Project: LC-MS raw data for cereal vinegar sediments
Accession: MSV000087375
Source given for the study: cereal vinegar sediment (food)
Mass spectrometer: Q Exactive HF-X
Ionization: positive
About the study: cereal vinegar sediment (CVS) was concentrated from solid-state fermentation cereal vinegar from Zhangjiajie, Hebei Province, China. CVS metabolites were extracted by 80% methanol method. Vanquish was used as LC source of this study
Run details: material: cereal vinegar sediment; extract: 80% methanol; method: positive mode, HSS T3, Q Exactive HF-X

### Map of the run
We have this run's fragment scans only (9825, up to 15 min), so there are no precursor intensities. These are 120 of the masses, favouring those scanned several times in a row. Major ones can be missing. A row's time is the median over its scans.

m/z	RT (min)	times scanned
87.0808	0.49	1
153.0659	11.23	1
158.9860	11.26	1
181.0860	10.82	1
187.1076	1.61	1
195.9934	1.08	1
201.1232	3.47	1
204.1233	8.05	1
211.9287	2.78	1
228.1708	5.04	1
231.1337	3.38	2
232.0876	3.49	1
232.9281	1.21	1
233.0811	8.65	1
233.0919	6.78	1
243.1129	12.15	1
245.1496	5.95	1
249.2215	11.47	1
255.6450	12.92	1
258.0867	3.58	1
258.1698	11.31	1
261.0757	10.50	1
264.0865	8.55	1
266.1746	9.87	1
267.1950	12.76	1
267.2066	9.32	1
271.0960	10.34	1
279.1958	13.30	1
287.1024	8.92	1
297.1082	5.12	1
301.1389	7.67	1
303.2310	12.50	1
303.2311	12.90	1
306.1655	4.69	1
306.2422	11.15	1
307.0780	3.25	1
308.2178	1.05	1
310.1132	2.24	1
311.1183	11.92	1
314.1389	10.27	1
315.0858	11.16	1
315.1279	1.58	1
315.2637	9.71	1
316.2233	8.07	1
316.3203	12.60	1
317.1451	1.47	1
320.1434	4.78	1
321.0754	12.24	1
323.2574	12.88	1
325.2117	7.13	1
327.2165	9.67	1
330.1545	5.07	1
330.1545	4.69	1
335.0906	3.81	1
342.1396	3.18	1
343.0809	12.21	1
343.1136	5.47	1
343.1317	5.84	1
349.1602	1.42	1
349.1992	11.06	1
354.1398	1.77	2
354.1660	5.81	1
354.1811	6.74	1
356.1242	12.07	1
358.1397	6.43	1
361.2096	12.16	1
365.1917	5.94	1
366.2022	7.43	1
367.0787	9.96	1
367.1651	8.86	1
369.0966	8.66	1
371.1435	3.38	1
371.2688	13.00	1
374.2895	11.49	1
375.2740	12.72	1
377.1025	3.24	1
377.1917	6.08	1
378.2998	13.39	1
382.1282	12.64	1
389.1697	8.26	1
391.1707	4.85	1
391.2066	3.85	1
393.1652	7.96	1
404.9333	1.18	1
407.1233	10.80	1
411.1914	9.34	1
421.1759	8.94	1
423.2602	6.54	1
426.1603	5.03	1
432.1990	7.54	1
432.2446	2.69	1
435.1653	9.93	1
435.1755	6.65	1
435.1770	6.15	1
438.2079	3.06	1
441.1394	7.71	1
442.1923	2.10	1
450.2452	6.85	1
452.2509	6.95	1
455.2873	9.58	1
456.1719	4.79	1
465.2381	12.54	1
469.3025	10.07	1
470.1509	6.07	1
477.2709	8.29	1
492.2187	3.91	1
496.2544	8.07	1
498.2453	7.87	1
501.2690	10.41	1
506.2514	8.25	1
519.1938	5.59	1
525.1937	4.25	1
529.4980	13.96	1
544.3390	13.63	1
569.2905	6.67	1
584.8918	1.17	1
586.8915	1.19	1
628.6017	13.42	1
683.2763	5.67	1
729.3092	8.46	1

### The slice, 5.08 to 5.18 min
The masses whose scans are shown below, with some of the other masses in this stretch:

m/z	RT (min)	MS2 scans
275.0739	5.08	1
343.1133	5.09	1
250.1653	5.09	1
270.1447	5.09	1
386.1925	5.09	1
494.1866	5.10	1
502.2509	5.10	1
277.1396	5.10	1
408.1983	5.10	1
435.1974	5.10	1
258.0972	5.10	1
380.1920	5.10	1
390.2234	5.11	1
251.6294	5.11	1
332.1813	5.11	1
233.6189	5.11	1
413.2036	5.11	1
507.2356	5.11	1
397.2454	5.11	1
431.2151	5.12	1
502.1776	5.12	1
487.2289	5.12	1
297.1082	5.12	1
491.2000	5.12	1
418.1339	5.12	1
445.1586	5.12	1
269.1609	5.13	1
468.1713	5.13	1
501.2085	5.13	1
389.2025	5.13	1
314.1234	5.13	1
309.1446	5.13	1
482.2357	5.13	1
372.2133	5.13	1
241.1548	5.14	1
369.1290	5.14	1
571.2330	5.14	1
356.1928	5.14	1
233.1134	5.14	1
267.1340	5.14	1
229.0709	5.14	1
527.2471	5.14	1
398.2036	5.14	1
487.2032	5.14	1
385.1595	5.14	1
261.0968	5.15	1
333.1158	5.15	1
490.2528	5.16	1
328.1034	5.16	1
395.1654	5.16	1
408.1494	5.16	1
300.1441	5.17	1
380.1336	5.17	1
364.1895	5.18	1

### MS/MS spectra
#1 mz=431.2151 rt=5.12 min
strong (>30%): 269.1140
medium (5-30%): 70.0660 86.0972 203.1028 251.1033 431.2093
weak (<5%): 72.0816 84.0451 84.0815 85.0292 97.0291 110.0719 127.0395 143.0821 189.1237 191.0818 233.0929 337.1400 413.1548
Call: Low-mass fragments fit 86.0972 C5H12N+, 70.0660 C4H8N+. Formula: undetermined. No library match.

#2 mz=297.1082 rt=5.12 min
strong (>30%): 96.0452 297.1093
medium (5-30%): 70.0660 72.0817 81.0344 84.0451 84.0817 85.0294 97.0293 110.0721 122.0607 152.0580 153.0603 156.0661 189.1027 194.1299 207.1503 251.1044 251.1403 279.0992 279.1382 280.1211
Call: Best ion formula, uncertain: C13H17N2O6+. Another ion of the same compound would help confirm this.
Fragment ions: m/z 70.0660 C4H8N+; m/z 72.0817 C4H10N+; m/z 81.0344 C5H5O+; m/z 84.0451 C4H6NO+; m/z 84.0817 C5H10N+; m/z 85.0294 C4H5O2+; m/z 96.0452 C5H6NO+; m/z 97.0293 C5H5O2+; m/z 122.0607 C7H8NO+ (loss of C6H9NO5); m/z 152.0580 C7H8N2O2+•; m/z 156.0661 C7H10NO3+ (loss of C6H7NO3); m/z 189.1027 C11H13N2O+ (loss of C2H4O5); m/z 251.1044 C12H15N2O4+ (loss of CH2O2); m/z 279.0992 C13H15N2O5+ (loss of H2O); m/z 297.1093 precursor

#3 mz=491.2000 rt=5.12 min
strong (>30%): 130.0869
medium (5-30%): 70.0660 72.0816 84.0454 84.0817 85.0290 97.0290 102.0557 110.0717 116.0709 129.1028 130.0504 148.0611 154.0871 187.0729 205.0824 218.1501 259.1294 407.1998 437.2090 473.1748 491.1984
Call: Low-mass fragments fit 154.0871 C8H12NO2+, 148.0611 C5H10NO4+, 130.0869 C6H12NO2+, 130.0504 C5H8NO3+, 129.1028 C6H13N2O+, 116.0709 C5H10NO2+, 110.0717 C5H8N3+, 102.0557 C4H8NO2+, 97.0290 C5H5O2+, 85.0290 C4H5O2+, 84.0817 C5H10N+, 84.0454 C4H6NO+, 72.0816 C4H10N+, 70.0660 C4H8N+. Formula: undetermined. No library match.

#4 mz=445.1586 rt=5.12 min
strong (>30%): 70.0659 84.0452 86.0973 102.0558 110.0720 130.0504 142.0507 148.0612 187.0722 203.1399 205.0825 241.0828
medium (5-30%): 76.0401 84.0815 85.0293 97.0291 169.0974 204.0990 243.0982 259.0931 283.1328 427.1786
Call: Low-mass fragments fit 148.0612 C5H10NO4+, 142.0507 C6H8NO3+, 130.0504 C5H8NO3+, 110.0720 C5H8N3+, 102.0558 C4H8NO2+, 97.0291 C5H5O2+, 86.0973 C5H12N+, 85.0293 C4H5O2+, 84.0815 C5H10N+, 84.0452 C4H6NO+, 76.0401 C2H6NO2+, 70.0659 C4H8N+. Possible markers: 110.0720 (histidine immonium), 86.0973 (leucine or isoleucine immonium), 84.0815 (lysine or pipecolate immonium). Formula: undetermined. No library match.

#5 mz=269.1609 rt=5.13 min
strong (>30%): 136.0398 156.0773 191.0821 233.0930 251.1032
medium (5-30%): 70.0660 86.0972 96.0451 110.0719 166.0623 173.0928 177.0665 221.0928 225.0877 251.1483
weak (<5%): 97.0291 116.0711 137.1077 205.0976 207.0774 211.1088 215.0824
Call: Best ion formula, uncertain: C12H21N4O3+. Another ion of the same compound would help confirm this.
Fragment ions: m/z 70.0660 C4H8N+ (loss of C8H13N3O3); m/z 86.0972 C5H12N+ (loss of C7H9N3O3); m/z 96.0451 C5H6NO+ (loss of C7H15N3O2); m/z 110.0719 C5H8N3+ (loss of C7H13NO3); m/z 116.0711 C5H10NO2+ (loss of C7H11N3O); m/z 136.0398 C7H6NO2+ (loss of C5H15N3O); m/z 156.0773 C6H10N3O2+ (loss of C6H11NO); m/z 166.0623 C7H8N3O2+ (loss of C5H13NO); m/z 173.0928 C7H13N2O3+ (loss of C5H8N2); m/z 177.0665 C9H9N2O2+; m/z 191.0821 C10H11N2O2+; m/z 211.1088 C10H15N2O3+ (loss of C2H6N2)

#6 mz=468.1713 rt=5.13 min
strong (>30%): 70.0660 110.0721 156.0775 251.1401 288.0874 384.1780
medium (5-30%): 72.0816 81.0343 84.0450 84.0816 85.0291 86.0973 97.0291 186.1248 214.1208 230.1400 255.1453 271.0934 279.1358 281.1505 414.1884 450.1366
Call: Low-mass fragments fit 156.0775 C6H10N3O2+, 97.0291 C5H5O2+, 86.0973 C5H12N+, 85.0291 C4H5O2+, 84.0816 C5H10N+, 84.0450 C4H6NO+, 81.0343 C5H5O+, 72.0816 C4H10N+, 70.0660 C4H8N+. Possible markers: 86.0973 (leucine or isoleucine immonium), 84.0816 (lysine or pipecolate immonium), 84.0450 (glutamate or glutamine fragment). Formula: undetermined. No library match.

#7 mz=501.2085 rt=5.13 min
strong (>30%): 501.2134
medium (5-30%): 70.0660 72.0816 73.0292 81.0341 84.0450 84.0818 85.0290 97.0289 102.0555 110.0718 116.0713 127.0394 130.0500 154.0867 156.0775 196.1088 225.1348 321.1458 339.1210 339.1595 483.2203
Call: Precursor loses C6H12O6 to 321.1458. Low-mass fragments fit 156.0775 C6H10N3O2+, 154.0867 C8H12NO2+, 130.0500 C5H8NO3+, 127.0394 C6H7O3+, 116.0713 C5H10NO2+, 110.0718 C5H8N3+, 102.0555 C4H8NO2+, 97.0289 C5H5O2+, 85.0290 C4H5O2+, 84.0818 C5H10N+, 84.0450 C4H6NO+, 81.0341 C5H5O+, 73.0292 C3H5O2+, 72.0816 C4H10N+, 70.0660 C4H8N+. Possible markers: 110.0718 (histidine immonium), 84.0818 (lysine or pipecolate immonium), 84.0450 (glutamate or glutamine fragment). Formula: undetermined. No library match.

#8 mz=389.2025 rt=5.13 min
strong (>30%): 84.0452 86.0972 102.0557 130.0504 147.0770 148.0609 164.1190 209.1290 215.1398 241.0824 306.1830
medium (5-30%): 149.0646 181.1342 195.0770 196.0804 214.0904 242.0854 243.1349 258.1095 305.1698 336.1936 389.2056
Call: Best ion formula, uncertain: C16H29N4O7+.
Fragment ions: m/z 84.0452 C4H6NO+; m/z 86.0972 C5H12N+; m/z 102.0557 C4H8NO2+; m/z 130.0504 C5H8NO3+; m/z 147.0770 C5H11N2O3+; m/z 148.0609 C5H10NO4+; m/z 164.1190 C9H14N3+; m/z 181.1342 C10H17N2O+; m/z 195.0770 C9H11N2O3+ (loss of C7H18N2O4); m/z 209.1290 C11H17N2O2+ (loss of C5H12N2O5); m/z 215.1398 C10H19N2O3+ (loss of C6H10N2O4); m/z 241.0824 C10H13N2O5+ (loss of C6H16N2O2); m/z 243.1349 C11H19N2O4+ (loss of C5H10N2O3); m/z 258.1095 C10H16N3O5+ (loss of C6H13NO2); m/z 389.2056 precursor
Structure candidates for C16H28N4O7 [M+H]+, most likely first: Ile-Glu-Gln, CCC(C)C(N)C(=O)NC(CCC(=O)O)C(=O)NC(CCC(N)=O)C(=O)O, p=15%; Leu-Glu-Gln, CC(C)CC(N)C(=O)NC(CCC(=O)O)C(=O)NC(CCC(N)=O)C(=O)O, p=10%; Glu-Gln-Leu, CC(C)CC(NC(=O)C(CCC(N)=O)NC(=O)C(N)CCC(=O)O)C(=O)O, p=6%; Ile-Gln-Glu, CCC(C)C(N)C(=O)NC(CCC(N)=O)C(=O)NC(CCC(=O)O)C(=O)O, p=5%; something else, p=64%

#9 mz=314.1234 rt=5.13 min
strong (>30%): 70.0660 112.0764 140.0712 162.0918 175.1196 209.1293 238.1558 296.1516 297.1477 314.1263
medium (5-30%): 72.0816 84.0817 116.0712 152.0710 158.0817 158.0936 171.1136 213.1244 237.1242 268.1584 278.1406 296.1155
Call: Best ion formula, uncertain: C14H20NO7+. This scan alone may not settle the call.

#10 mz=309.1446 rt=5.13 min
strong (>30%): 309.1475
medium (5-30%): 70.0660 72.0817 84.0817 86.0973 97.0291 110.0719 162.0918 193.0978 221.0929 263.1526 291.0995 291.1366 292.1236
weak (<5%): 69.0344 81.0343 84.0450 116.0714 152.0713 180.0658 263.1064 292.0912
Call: Best ion formula, uncertain: C15H21N2O5+. Another ion of the same compound would help confirm this.
Fragment ions: m/z 69.0344 C4H5O+; m/z 70.0660 C4H8N+; m/z 72.0817 C4H10N+; m/z 81.0343 C5H5O+; m/z 84.0450 C4H6NO+; m/z 84.0817 C5H10N+; m/z 86.0973 C5H12N+; m/z 97.0291 C5H5O2+; m/z 116.0714 C5H10NO2+ (loss of C10H11NO3); m/z 152.0713 C8H10NO2+ (loss of C7H11NO3); m/z 162.0918 C10H12NO+ (loss of C5H9NO4); m/z 180.0658 C9H10NO3+ (loss of C6H11NO2); m/z 193.0978 C10H13N2O2+ (loss of C5H8O3); m/z 221.0929 C11H13N2O3+ (loss of C4H8O2); m/z 309.1475 precursor

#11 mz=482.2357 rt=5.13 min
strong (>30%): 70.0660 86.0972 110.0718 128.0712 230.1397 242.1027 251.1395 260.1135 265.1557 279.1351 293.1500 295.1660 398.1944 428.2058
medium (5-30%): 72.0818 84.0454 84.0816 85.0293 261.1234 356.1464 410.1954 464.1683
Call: Precursor loses 3 H2O to 428.2058. Low-mass fragments fit 128.0712 C6H10NO2+, 110.0718 C5H8N3+, 86.0972 C5H12N+, 85.0293 C4H5O2+, 84.0816 C5H10N+, 84.0454 C4H6NO+, 70.0660 C4H8N+. Possible markers: 110.0718 (histidine immonium), 86.0972 (leucine or isoleucine immonium), 84.0816 (lysine or pipecolate immonium). Formula: undetermined. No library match.

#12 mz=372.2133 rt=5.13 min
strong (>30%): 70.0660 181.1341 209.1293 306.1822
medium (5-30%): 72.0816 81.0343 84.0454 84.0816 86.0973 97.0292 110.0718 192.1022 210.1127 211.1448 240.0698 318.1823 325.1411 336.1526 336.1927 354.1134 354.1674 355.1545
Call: Best ion formula, uncertain: C17H30N3O6+. Another ion of the same compound would help confirm this.
Fragment ions: m/z 70.0660 C4H8N+; m/z 72.0816 C4H10N+; m/z 81.0343 C5H5O+; m/z 84.0454 C4H6NO+; m/z 84.0816 C5H10N+; m/z 86.0973 C5H12N+; m/z 97.0292 C5H5O2+; m/z 110.0718 C5H8N3+; m/z 181.1341 C10H17N2O+ (loss of C7H13NO5); m/z 192.1022 C11H14NO2+ (loss of C6H16N2O4); m/z 209.1293 C11H17N2O2+ (loss of C6H13NO4); m/z 210.1127 C11H16NO3+ (loss of C6H14N2O3); m/z 211.1448 C11H19N2O2+ (loss of C6H11NO4); m/z 306.1822 C16H24N3O3+; m/z 318.1823 C17H24N3O3+ (loss of 3 H2O); m/z 336.1927 C17H26N3O4+ (loss of 2 H2O)

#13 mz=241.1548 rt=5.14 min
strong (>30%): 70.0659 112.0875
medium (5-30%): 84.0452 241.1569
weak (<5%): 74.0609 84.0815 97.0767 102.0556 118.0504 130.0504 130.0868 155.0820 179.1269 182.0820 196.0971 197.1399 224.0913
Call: Best ion formula, uncertain: C12H21N2O3+. Another ion of the same compound would help confirm this.
Fragment ions: m/z 70.0659 C4H8N+ (loss of C8H13NO3); m/z 84.0452 C4H6NO+ (loss of C8H15NO2); m/z 118.0504 C4H8NO3+ (loss of C8H13N); m/z 130.0504 C5H8NO3+ (loss of C7H13N); m/z 241.1569 precursor

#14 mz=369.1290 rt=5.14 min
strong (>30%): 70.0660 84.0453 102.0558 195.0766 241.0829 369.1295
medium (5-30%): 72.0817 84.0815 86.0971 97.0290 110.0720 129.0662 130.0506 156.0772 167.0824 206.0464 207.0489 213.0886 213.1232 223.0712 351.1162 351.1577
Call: Precursor loses C6H10O4 to 223.0712. Low-mass fragments fit 167.0824 C8H11N2O2+, 156.0772 C6H10N3O2+, 130.0506 C5H8NO3+, 129.0662 C5H9N2O2+, 110.0720 C5H8N3+, 102.0558 C4H8NO2+, 97.0290 C5H5O2+, 86.0971 C5H12N+, 84.0815 C5H10N+, 84.0453 C4H6NO+, 72.0817 C4H10N+, 70.0660 C4H8N+. Possible markers: 110.0720 (histidine immonium), 84.0815 (lysine or pipecolate immonium), 84.0453 (glutamate or glutamine fragment). Formula: undetermined. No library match.

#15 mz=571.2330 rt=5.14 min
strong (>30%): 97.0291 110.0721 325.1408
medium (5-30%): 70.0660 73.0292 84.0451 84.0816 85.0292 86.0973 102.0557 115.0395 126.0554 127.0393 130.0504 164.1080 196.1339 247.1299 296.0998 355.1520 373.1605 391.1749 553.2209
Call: Precursor loses C12H20O10 to 247.1299. Low-mass fragments fit 164.1080 C10H14NO+, 130.0504 C5H8NO3+, 127.0393 C6H7O3+, 126.0554 C6H8NO2+, 115.0395 C5H7O3+, 110.0721 C5H8N3+, 102.0557 C4H8NO2+, 97.0291 C5H5O2+, 86.0973 C5H12N+, 85.0292 C4H5O2+, 84.0816 C5H10N+, 84.0451 C4H6NO+, 73.0292 C3H5O2+, 70.0660 C4H8N+. Possible markers: 110.0721 (histidine immonium), 86.0973 (leucine or isoleucine immonium), 84.0451 (glutamate or glutamine fragment). Tentative formulas, best first: C27H35N6O6S+ 0.15. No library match.

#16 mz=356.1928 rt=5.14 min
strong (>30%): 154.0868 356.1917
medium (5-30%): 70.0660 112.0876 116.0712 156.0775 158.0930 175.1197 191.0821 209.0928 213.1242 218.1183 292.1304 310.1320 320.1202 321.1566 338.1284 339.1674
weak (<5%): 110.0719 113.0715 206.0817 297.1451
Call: Precursor loses NH3 to 339.1674, H2O + NH3 to 321.1566. Low-mass fragments fit 158.0930 C6H12N3O2+, 156.0775 C6H10N3O2+, 154.0868 C8H12NO2+, 116.0712 C5H10NO2+, 113.0715 C5H9N2O+, 112.0876 C5H10N3+, 110.0719 C5H8N3+, 70.0660 C4H8N+. Possible markers: 70.0660 (proline immonium). Formula: undetermined. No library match.

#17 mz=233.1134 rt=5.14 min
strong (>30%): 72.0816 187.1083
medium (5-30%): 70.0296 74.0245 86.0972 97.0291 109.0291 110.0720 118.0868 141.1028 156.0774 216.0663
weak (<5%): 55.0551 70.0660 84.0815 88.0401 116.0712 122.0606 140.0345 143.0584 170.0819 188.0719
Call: C9H17N2O5+; most likely C9H16N2O5 as [M+H]+. No structure assigned.
Fragment ions: m/z 70.0296 C3H4NO+ (loss of C6H13NO4); m/z 70.0660 C4H8N+ (loss of C5H9NO5); m/z 72.0816 C4H10N+ (loss of C5H7NO5); m/z 74.0245 C2H4NO2+ (loss of C7H13NO3); m/z 86.0972 C5H12N+ (loss of C4H5NO5); m/z 88.0401 C3H6NO2+ (loss of C6H11NO3); m/z 97.0291 C5H5O2+ (loss of C4H12N2O3); m/z 109.0291 C6H5O2+; m/z 118.0868 C5H12NO2+ (loss of C4H5NO3); m/z 141.1028 C7H13N2O+ (loss of C2H4O4); m/z 170.0819 C8H12NO3+ (loss of CH5NO2); m/z 187.1083 C8H15N2O3+ (loss of CH2O2)
Structure candidates for C9H16N2O5 [M+H]+, most likely first: CC(C)C(NC(=O)CC(N)C(=O)O)C(=O)O, p=46%; Aspartyl-Valine, CC(C)C(NC(=O)C(N)CC(=O)O)C(=O)O, p=17%; something else, p=37%

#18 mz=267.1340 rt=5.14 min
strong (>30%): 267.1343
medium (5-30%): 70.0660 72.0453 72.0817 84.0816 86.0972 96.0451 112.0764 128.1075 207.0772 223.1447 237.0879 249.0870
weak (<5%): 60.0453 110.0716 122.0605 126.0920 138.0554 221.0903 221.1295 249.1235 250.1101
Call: Best ion formula, uncertain: C13H19N2O4+.
Fragment ions: m/z 60.0453 C2H6NO+; m/z 70.0660 C4H8N+ (loss of C9H11NO4); m/z 72.0453 C3H6NO+ (loss of C10H13NO3); m/z 72.0817 C4H10N+ (loss of C9H9NO4); m/z 84.0816 C5H10N+ (loss of C8H9NO4); m/z 86.0972 C5H12N+ (loss of C8H7NO4); m/z 96.0451 C5H6NO+ (loss of C8H13NO3); m/z 112.0764 C6H10NO+ (loss of C7H9NO3); m/z 122.0605 C7H8NO+ (loss of C6H11NO3); m/z 126.0920 C7H12NO+ (loss of C6H7NO3); m/z 128.1075 C7H14NO+ (loss of C6H5NO3); m/z 138.0554 C7H8NO2+ (loss of C6H11NO2); m/z 207.0772 C10H11N2O3+ (loss of C3H8O); m/z 221.1295 C12H17N2O2+ (loss of CH2O2); m/z 223.1447 C12H19N2O2+ (loss of CO2); m/z 237.0879 C11H13N2O4+ (loss of C2H6); m/z 249.1235 C13H17N2O3+ (loss of H2O); m/z 267.1343 precursor

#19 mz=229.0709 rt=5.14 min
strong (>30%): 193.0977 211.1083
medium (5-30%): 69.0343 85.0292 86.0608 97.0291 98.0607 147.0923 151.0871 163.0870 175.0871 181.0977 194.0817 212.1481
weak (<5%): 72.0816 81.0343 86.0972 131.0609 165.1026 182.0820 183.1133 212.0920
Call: C10H14ClN2O2+; most likely C10H13ClN2O2 as [M+H]+. No structure assigned.
Fragment ions: m/z 69.0343 C4H5O+ (loss of C6H9ClN2O); m/z 85.0292 C4H5O2+ (loss of C6H9ClN2); m/z 86.0608 C4H8NO+ (loss of C6H6ClNO); m/z 86.0972 C5H12N+ (loss of C5H2ClNO2); m/z 97.0291 C5H5O2+ (loss of C5H9ClN2); m/z 98.0607 C5H8NO+ (loss of C5H6ClNO); m/z 147.0923 C9H11N2+ (loss of CH3ClO2); m/z 151.0871 C8H11N2O+ (loss of C2H3ClO); m/z 163.0870 C9H11N2O+ (loss of CH3ClO); m/z 175.0871 C10H11N2O+; m/z 181.0977 C9H13N2O2+ (loss of CHCl); m/z 193.0977 C10H13N2O2+ (loss of HCl)

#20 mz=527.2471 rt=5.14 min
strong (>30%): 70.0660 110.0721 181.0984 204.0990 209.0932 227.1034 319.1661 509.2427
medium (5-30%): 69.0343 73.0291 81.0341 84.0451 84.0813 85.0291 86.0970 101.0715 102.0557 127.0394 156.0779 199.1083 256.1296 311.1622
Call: Low-mass fragments fit 127.0394 C6H7O3+, 110.0721 C5H8N3+, 102.0557 C4H8NO2+, 101.0715 C4H9N2O+, 86.0970 C5H12N+, 85.0291 C4H5O2+, 84.0813 C5H10N+, 84.0451 C4H6NO+, 81.0341 C5H5O+, 73.0291 C3H5O2+, 70.0660 C4H8N+, 69.0343 C4H5O+. Possible markers: 110.0721 (histidine immonium), 86.0970 (leucine or isoleucine immonium), 84.0813 (lysine or pipecolate immonium). Formula: undetermined. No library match.

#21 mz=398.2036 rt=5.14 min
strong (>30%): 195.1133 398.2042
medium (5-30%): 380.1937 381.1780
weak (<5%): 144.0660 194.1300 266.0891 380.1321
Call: Formula: undetermined. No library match.

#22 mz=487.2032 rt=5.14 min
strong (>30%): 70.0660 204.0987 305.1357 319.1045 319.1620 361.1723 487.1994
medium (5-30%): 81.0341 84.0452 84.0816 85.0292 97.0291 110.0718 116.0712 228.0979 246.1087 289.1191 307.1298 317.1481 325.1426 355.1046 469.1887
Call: Low-mass fragments fit 116.0712 C5H10NO2+, 110.0718 C5H8N3+, 97.0291 C5H5O2+, 85.0292 C4H5O2+, 84.0816 C5H10N+, 84.0452 C4H6NO+, 81.0341 C5H5O+, 70.0660 C4H8N+. Possible markers: 110.0718 (histidine immonium), 84.0816 (lysine or pipecolate immonium), 70.0660 (proline immonium). Tentative formulas, best first: C20H31N4O10+ 0.34. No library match.

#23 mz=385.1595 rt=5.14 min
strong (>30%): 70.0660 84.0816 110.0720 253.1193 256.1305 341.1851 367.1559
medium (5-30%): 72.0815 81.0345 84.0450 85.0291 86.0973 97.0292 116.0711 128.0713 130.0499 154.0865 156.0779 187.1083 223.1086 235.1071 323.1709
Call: Precursor loses C5H8O4 to 253.1193, C6H10O5 to 223.1086. Low-mass fragments fit 130.0499 C5H8NO3+, 128.0713 C6H10NO2+, 116.0711 C5H10NO2+, 110.0720 C5H8N3+, 97.0292 C5H5O2+, 86.0973 C5H12N+, 85.0291 C4H5O2+, 84.0816 C5H10N+, 84.0450 C4H6NO+, 81.0345 C5H5O+, 72.0815 C4H10N+, 70.0660 C4H8N+. Possible markers: 110.0720 (histidine immonium), 86.0973 (leucine or isoleucine immonium), 84.0816 (lysine or pipecolate immonium). Formula: undetermined. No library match.

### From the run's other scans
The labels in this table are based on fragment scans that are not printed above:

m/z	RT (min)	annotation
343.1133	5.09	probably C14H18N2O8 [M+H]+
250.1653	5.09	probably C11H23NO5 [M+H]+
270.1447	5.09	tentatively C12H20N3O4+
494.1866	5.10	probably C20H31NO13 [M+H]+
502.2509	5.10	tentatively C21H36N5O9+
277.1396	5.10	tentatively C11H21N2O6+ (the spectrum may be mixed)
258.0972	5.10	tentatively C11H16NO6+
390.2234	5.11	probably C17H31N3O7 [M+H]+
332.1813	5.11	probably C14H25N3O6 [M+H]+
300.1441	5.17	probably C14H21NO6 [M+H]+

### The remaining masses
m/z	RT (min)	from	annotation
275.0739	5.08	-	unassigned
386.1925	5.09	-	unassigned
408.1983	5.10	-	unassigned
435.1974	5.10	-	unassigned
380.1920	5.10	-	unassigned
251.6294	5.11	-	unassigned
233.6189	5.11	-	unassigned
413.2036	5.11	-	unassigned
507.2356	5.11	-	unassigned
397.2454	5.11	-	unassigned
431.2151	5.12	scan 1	unassigned
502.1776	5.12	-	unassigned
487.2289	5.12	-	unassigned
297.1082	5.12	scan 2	tentatively C13H17N2O6+
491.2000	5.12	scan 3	unassigned
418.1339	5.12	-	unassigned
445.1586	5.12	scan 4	unassigned
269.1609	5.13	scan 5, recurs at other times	tentatively C12H21N4O3+ (perhaps background, or a peak's tail)
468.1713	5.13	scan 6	unassigned
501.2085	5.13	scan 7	unassigned
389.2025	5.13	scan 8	tentatively C16H29N4O7+
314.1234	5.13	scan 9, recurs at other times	tentatively C14H20NO7+ (perhaps background, or a peak's tail)
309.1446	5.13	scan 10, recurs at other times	tentatively C15H21N2O5+ (perhaps background, or a peak's tail)
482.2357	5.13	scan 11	unassigned
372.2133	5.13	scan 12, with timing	probably [M+H-H2O]+ of the molecule that gives 390.2234 (C17H31N3O7)
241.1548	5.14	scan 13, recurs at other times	tentatively C12H21N2O3+ (perhaps background, or a peak's tail)
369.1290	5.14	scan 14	unassigned
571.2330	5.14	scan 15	unassigned
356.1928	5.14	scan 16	unassigned
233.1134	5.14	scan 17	probably C9H16N2O5 [M+H]+
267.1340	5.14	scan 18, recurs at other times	tentatively C13H19N2O4+ (perhaps background, or a peak's tail)
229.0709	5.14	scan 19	probably C10H13ClN2O2 [M+H]+
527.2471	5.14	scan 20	unassigned
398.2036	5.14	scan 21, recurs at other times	unassigned (perhaps background, or a peak's tail)
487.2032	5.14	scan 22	unassigned
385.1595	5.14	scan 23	unassigned
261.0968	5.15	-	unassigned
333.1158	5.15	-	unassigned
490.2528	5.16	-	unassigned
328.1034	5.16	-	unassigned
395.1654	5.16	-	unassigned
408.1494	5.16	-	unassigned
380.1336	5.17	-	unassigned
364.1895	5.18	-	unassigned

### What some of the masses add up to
- At 5.11 min, 2 masses probably come from one molecule, C17H31N3O7: 390.2234 [M+H]+ and 372.2133 [M+H-H2O]+.